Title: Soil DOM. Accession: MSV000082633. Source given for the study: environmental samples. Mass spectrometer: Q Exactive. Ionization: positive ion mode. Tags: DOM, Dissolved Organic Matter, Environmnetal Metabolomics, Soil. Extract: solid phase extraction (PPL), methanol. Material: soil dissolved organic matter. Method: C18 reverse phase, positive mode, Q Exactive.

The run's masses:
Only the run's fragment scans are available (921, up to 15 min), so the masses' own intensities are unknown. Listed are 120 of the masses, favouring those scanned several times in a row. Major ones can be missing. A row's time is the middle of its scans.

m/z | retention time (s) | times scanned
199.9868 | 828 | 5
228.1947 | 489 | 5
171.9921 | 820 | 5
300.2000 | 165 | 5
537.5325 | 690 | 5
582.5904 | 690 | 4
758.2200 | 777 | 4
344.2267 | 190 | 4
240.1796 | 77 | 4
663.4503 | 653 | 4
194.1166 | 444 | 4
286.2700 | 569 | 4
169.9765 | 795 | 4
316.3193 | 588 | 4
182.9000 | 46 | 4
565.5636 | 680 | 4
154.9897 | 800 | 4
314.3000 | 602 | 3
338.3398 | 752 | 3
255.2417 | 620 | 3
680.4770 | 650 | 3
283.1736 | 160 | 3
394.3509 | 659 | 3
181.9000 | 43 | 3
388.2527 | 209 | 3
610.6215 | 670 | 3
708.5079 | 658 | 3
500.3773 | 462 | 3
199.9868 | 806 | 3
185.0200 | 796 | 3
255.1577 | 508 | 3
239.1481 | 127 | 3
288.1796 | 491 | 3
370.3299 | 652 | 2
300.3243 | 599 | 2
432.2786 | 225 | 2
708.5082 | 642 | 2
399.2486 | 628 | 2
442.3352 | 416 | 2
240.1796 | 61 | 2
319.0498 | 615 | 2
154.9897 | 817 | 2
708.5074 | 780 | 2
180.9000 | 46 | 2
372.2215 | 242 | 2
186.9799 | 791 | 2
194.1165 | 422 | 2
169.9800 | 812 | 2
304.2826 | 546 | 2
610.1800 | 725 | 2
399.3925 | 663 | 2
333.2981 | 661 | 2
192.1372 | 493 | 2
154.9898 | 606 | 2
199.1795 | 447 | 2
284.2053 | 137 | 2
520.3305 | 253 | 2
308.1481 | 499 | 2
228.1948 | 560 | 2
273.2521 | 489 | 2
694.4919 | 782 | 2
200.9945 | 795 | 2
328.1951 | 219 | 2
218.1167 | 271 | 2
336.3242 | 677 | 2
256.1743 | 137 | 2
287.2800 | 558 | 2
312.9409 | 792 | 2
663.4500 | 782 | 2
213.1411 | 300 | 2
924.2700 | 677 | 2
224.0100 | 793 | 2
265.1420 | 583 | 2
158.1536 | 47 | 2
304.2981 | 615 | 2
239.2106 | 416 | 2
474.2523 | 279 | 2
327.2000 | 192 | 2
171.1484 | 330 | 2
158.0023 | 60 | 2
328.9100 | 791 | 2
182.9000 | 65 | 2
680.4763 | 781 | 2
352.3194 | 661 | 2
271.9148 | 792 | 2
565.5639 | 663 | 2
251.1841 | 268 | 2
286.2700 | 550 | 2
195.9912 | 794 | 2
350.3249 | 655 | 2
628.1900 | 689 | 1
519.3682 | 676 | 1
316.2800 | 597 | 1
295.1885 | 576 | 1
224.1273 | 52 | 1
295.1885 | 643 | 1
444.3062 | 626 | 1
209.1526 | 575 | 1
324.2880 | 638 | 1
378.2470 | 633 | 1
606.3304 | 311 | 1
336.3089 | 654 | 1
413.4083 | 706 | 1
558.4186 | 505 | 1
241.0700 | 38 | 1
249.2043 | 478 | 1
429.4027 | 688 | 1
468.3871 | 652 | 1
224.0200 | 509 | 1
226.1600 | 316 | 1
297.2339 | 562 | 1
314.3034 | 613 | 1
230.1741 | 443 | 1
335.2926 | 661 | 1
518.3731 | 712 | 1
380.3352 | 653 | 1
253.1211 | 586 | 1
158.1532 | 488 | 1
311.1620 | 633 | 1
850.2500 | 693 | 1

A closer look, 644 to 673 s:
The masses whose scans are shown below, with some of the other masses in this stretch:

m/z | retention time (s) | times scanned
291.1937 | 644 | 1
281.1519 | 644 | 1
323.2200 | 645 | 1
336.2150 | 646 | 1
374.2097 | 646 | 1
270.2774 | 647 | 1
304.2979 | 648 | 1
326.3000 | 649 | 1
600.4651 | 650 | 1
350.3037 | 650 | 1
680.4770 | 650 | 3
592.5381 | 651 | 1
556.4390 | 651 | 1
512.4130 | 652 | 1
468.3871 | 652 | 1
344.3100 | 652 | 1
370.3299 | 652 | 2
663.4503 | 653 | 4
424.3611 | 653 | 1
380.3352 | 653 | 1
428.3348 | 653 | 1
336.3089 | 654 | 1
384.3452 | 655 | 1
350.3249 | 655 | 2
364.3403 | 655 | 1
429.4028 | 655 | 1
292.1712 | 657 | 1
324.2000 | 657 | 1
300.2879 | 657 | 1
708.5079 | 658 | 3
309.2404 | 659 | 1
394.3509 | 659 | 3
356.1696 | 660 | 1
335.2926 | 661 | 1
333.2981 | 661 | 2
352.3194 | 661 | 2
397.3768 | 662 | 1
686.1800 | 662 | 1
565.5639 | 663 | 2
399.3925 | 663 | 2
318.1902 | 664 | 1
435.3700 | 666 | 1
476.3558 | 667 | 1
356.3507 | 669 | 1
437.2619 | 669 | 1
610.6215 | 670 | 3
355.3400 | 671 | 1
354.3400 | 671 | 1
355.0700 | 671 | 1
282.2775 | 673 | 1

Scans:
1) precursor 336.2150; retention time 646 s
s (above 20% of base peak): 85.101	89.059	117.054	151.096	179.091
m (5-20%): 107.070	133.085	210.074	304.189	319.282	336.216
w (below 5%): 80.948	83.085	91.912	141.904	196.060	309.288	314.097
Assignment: Tentative composition C19H30NO4+. Estimated probability 0.67.
Peak assignments:
85.101 C6H13+
107.070 C4H11O3+
117.054 C5H9O3+
151.096 C6H15O4+ loss of C13H15N
196.060 C9H10NO4+ loss of C10H20
210.074 C10H12NO4+ loss of C9H18
304.189 C18H26NO3+ loss of CH4O
336.216 precursor

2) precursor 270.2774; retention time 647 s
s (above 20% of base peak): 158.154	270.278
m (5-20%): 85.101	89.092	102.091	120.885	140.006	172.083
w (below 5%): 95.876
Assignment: Ion C17H36NO+, likely [M+H]+ of C17H35NO; structure open. Estimated probability 0.81.
Peak assignments:
85.101 C6H13+ loss of C11H23NO
102.091 C5H12NO+ loss of C12H24
158.154 C9H20NO+ loss of C8H16
270.278 precursor
Possible structures for C17H35NO [M+H]+ (probability):
Capsi-amide, CC(=O)NCCCCCCCCCCCCC(C)C (20%)
N-dodecylpentanamide, CCCCCCCCCCCCNC(=O)CCCC (14%)
N-octylnonanamide, CCCCCCCCNC(=O)CCCCCCCC (5%)
N-Methyl hexadecanamide, CCCCCCCCCCCCCCCC(=O)NC (4%)
none of these (57%)

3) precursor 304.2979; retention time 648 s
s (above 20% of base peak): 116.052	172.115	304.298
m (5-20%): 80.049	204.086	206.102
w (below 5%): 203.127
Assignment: Tentative composition C21H38N+. This scan alone may not settle the call.

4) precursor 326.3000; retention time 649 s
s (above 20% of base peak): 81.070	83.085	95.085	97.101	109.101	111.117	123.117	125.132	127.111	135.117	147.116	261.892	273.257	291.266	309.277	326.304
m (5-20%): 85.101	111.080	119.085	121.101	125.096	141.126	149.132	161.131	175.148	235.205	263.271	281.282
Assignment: Small ions: 125.132 C9H17+, 125.096 C8H13O+, 123.117 C9H15+, 121.101 C9H13+, 119.085 C9H11+, 111.117 C8H15+, 109.101 C8H13+, 97.101 C7H13+, 95.085 C7H11+, 85.101 C6H13+, 83.085 C6H11+, 81.070 C6H9+.

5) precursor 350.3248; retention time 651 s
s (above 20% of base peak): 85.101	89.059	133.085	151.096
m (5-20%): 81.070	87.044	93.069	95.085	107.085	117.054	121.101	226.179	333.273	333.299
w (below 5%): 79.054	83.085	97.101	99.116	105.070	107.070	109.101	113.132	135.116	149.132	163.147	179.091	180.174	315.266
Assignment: Tentatively 2-[2-(2-tridecoxyethoxy)ethoxy]ethanol, CCCCCCCCCCCCCOCCOCCOCCO or a related isomer (C19H40O4, [M+NH4]+). Estimated probability 0.55. Class: Organooxygen compounds.
Peak assignments:
81.070 C6H9+
85.101 C6H13+
87.044 C4H7O2+
93.069 C7H9+
95.085 C7H11+
99.116 C7H15+
107.070 C4H11O3+
107.085 C8H11+
117.054 C5H9O3+
121.101 C9H13+
149.132 C11H17+
151.096 C6H15O4+ loss of C13H29N
163.147 C12H19+
333.299 C19H41O4+ loss of NH3

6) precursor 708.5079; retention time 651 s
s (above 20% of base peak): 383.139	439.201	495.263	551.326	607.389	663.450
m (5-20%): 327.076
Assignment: Losses from the precursor: C2H7N to 663.450. Formula candidates: C44H71NO4P+, score 0.16.

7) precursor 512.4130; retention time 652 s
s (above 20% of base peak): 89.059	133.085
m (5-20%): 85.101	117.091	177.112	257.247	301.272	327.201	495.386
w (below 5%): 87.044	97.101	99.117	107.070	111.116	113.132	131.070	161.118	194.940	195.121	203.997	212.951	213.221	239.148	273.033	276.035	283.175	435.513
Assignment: [M+NH4]+ of C26H54O8; probably Dodecylheptaglycol, CCCCCCCCCCCCOCCOCCOCCOCCOCCOCCOCCO or a near isomer. Estimated probability 0.70. Class: Organooxygen compounds.
Peak assignments:
85.101 C6H13+
87.044 C4H7O2+
89.059 C4H9O2+
117.091 C6H13O2+
133.085 C6H13O3+
177.112 C8H17O4+
257.247 C16H33O2+
327.201 C14H31O8+ loss of C12H27N
495.386 C26H55O8+ loss of NH3

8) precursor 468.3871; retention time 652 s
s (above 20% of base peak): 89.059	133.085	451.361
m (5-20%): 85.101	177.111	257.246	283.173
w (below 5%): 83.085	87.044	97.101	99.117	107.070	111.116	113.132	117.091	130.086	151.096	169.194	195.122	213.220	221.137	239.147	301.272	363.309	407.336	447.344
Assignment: Ion C24H54NO7+, likely [M+NH4]+ of C24H50O7; structure open. Estimated probability 0.82. Class: Organooxygen compounds.
Peak assignments:
85.101 C6H13+
97.101 C7H13+
257.246 C16H33O2+
283.173 C12H27O7+ loss of C12H27N
451.361 C24H51O7+ loss of NH3
Possible structures for C24H50O7 [M+NH4]+ (probability):
Hexaethylene glycol monododecyl ether, CCCCCCCCCCCCOCCOCCOCCOCCOCCOCCO (38%)
CCCCCCCCCCC(C)OCCOCCOCCOCCOCCOCCO (in silico) (5%)
none of these (57%)

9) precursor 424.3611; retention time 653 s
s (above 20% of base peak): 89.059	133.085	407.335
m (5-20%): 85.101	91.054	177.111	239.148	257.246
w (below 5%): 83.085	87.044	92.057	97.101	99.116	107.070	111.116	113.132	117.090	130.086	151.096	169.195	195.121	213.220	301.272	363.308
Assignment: [M+NH4]+ of C22H46O6; probably Laureth-5, CCCCCCCCCCCCOCCOCCOCCOCCOCCO or a near isomer. Estimated probability 0.82. Class: Organooxygen compounds.
Peak assignments:
85.101 C6H13+
91.054 C7H7+
97.101 C7H13+
239.148 C10H23O6+ loss of C12H27N
407.335 C22H47O6+ loss of NH3

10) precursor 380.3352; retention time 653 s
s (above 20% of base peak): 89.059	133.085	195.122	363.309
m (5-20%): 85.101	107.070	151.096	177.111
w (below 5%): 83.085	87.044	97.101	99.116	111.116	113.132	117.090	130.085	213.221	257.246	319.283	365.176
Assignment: [M+NH4]+ of C20H42O5; probably 3,6,9,12-Tetraoxatetracosan-1-ol, CCCCCCCCCCCCOCCOCCOCCOCCO or a near isomer. Estimated probability 0.83. Class: Organooxygen compounds.
Peak assignments:
85.101 C6H13+
107.070 C4H11O3+
151.096 C6H15O4+
195.122 C8H19O5+ loss of C12H27N
363.309 C20H43O5+ loss of NH3

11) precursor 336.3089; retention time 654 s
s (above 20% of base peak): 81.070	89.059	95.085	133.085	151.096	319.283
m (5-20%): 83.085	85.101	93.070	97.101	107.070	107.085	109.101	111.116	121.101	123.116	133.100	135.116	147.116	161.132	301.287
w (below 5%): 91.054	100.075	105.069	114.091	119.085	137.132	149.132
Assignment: [M+NH4]+ of C18H38O4; probably Triethylene Glycol Monododecyl Ether, CCCCCCCCCCCCOCCOCCOCCO or a near isomer. Estimated probability 0.78. Class: Organooxygen compounds.
Peak assignments:
81.070 C6H9+
83.085 C6H11+
85.101 C6H13+
93.070 C7H9+
95.085 C7H11+
97.101 C7H13+
107.070 C4H11O3+
107.085 C8H11+
109.101 C8H13+
111.116 C8H15+
119.085 C9H11+
121.101 C9H13+
123.116 C9H15+
133.100 C10H13+
135.116 C10H15+
147.116 C11H15+
151.096 C6H15O4+ loss of C12H27N
161.132 C12H17+
319.283 C18H39O4+ loss of NH3

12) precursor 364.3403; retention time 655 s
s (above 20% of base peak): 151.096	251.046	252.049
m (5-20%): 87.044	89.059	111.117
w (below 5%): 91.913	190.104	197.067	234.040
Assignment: Tentative composition C20H46NO4+. Much of the strong signal is not assigned to this ion.

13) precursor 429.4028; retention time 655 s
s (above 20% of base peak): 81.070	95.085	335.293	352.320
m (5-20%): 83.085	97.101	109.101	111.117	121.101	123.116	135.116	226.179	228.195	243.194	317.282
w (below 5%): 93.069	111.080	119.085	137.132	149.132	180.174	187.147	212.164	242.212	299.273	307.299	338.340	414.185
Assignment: Small ions: 135.116 C10H15+, 123.116 C9H15+, 121.101 C9H13+, 111.117 C8H15+, 109.101 C8H13+, 97.101 C7H13+, 95.085 C7H11+, 83.085 C6H11+, 81.070 C6H9+. Formula candidates: C25H53N2O3+, score 0.46.

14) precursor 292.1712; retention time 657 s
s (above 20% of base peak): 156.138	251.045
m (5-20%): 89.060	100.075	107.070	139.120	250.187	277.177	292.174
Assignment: Small ions: 156.138 C9H18NO+, 107.070 C4H11O3+, 100.075 C5H10NO+, 89.060 C4H9O2+.

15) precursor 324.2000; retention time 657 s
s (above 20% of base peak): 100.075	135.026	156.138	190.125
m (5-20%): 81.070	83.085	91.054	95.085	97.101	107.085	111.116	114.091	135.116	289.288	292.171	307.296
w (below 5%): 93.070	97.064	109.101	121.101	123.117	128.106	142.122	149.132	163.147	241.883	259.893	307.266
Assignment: Tentative composition C14H30NO7+. This spectrum alone may not be enough to confirm it. Estimated probability 0.65.
Peak assignments:
81.070 C6H9+
83.085 C6H11+
91.054 C7H7+
95.085 C7H11+
97.101 C7H13+
107.085 C8H11+
109.101 C8H13+
111.116 C8H15+
135.116 C10H15+
149.132 C11H17+
156.138 C9H18NO+ loss of C5H12O6

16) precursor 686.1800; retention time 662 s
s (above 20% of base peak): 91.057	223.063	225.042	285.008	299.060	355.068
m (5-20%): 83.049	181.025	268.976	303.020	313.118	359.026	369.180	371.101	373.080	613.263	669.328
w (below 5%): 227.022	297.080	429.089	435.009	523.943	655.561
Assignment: Reads as siloxane background ion. Estimated probability 0.95.

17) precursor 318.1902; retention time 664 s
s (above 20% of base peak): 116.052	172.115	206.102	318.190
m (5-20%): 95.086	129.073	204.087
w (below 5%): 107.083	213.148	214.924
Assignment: Small ions: 95.086 C7H11+. Formula candidates: C16H32NOS2+, score 0.25.

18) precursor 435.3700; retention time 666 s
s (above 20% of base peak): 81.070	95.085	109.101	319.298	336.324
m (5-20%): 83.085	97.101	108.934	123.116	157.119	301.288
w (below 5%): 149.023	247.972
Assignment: Small ions: 123.116 C9H15+, 109.101 C8H13+, 97.101 C7H13+, 95.085 C7H11+, 83.085 C6H11+, 81.070 C6H9+.

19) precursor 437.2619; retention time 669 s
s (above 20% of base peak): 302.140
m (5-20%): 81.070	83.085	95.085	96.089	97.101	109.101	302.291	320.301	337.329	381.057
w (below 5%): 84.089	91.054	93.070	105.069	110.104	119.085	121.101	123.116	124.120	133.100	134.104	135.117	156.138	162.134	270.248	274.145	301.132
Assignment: Small ions: 109.101 C8H13+, 97.101 C7H13+, 95.085 C7H11+, 83.085 C6H11+, 81.070 C6H9+.

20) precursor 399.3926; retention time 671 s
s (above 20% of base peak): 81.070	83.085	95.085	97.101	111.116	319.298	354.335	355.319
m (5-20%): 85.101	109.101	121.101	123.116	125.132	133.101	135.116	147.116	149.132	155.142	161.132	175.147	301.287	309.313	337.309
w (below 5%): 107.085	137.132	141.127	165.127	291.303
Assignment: Tentative composition C24H51N2O2+. Another ion of the same compound would help confirm this. Estimated probability 0.79.
Peak assignments:
81.070 C6H9+
83.085 C6H11+
85.101 C6H13+
95.085 C7H11+
97.101 C7H13+
109.101 C8H13+
111.116 C8H15+
121.101 C9H13+
123.116 C9H15+
125.132 C9H17+
133.101 C10H13+
135.116 C10H15+
137.132 C10H17+
141.127 C9H17O+
147.116 C11H15+
149.132 C11H17+
155.142 C10H19O+
161.132 C12H17+
175.147 C13H19+
291.303 C21H39+
309.313 C21H41O+ loss of C3H10N2O
354.335 C22H44NO2+ loss of C2H7N

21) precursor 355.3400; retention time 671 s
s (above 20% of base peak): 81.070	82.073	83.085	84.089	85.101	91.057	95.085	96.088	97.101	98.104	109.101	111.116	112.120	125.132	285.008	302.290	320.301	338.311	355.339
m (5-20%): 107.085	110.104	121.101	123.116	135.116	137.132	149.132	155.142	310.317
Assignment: Small ions: 155.142 C10H19O+, 149.132 C11H17+, 137.132 C10H17+, 135.116 C10H15+, 125.132 C9H17+, 123.116 C9H15+, 121.101 C9H13+, 111.116 C8H15+, 109.101 C8H13+, 107.085 C8H11+, 97.101 C7H13+, 95.085 C7H11+, 85.101 C6H13+, 83.085 C6H11+, 81.070 C6H9+. Formula candidates: C20H43N4O+, score 0.31.

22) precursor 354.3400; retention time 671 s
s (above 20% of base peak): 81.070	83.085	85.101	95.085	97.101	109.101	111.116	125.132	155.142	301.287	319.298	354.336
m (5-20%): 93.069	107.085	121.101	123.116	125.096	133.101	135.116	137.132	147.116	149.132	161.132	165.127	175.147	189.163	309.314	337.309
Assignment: Small ions: 149.132 C11H17+, 147.116 C11H15+, 137.132 C10H17+, 135.116 C10H15+, 133.101 C10H13+, 125.132 C9H17+, 125.096 C8H13O+, 123.116 C9H15+, 121.101 C9H13+, 111.116 C8H15+, 109.101 C8H13+, 107.085 C8H11+, 97.101 C7H13+, 95.085 C7H11+, 93.069 C7H9+, 85.101 C6H13+, 83.085 C6H11+, 81.070 C6H9+.

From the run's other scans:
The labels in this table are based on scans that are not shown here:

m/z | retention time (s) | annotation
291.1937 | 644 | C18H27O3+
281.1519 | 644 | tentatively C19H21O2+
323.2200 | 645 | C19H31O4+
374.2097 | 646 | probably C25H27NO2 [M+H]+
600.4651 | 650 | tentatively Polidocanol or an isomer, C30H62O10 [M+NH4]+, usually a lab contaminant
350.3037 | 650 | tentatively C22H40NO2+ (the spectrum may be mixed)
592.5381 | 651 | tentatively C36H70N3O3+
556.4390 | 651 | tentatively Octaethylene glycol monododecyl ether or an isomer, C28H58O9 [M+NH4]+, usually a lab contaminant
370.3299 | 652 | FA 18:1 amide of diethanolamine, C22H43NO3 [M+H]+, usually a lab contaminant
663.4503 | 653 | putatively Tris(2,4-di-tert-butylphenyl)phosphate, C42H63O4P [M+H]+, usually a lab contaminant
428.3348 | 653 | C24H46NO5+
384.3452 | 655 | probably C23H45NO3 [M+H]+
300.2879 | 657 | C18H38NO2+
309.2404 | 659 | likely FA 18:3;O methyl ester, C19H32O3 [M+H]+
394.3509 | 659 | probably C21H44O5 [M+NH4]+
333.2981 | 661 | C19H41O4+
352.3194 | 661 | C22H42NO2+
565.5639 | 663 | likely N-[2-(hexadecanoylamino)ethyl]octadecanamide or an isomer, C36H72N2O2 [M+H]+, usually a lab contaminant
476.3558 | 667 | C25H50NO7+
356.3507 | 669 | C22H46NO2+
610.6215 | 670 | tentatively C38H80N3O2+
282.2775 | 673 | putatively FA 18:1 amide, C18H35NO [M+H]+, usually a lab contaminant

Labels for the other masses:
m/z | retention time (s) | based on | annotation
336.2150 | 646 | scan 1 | tentatively C19H30NO4+
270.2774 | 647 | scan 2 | probably C17H35NO [M+H]+
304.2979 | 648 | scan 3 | tentatively C21H38N+
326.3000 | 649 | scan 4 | unknown
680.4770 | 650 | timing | probably [M+NH4]+ of the molecule that gives 663.4503 (putatively Tris(2,4-di-tert-butylphenyl)phosphate), usually a lab contaminant
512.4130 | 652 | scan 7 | likely Dodecylheptaglycol or an isomer, C26H54O8 [M+NH4]+, usually a lab contaminant
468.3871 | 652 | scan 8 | probably C24H50O7 [M+NH4]+, in a PEG-type series, so probably a contaminant
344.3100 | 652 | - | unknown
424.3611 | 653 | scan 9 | likely Laureth-5 or an isomer, C22H46O6 [M+NH4]+, usually a lab contaminant
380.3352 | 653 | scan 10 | likely 3,6,9,12-Tetraoxatetracosan-1-ol or an isomer, C20H42O5 [M+NH4]+, usually a lab contaminant
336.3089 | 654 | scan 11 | likely Triethylene Glycol Monododecyl Ether or an isomer, C18H38O4 [M+NH4]+, usually a lab contaminant
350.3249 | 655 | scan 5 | tentatively 2-[2-(2-tridecoxyethoxy)ethoxy]ethanol or an isomer, C19H40O4 [M+NH4]+, usually a lab contaminant
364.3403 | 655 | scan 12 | tentatively C20H46NO4+ (the spectrum may be mixed)
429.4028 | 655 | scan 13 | unknown
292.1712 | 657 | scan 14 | unknown
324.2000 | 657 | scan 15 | tentatively C14H30NO7+
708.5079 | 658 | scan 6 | unknown
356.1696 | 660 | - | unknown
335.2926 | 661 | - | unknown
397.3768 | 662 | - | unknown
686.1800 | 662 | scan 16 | probably a siloxane background ion
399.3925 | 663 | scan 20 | tentatively C24H51N2O2+
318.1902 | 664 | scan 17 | unknown
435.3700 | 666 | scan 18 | unknown
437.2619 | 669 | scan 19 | unknown
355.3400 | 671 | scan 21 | unknown
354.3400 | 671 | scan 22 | unknown
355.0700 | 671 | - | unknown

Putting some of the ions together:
- At 653 s, 2 masses probably come from one molecule, putatively Tris(2,4-di-tert-butylphenyl)phosphate (C42H63O4P), usually a lab contaminant: 663.4503 [M+H]+ and 680.4770 [M+NH4]+.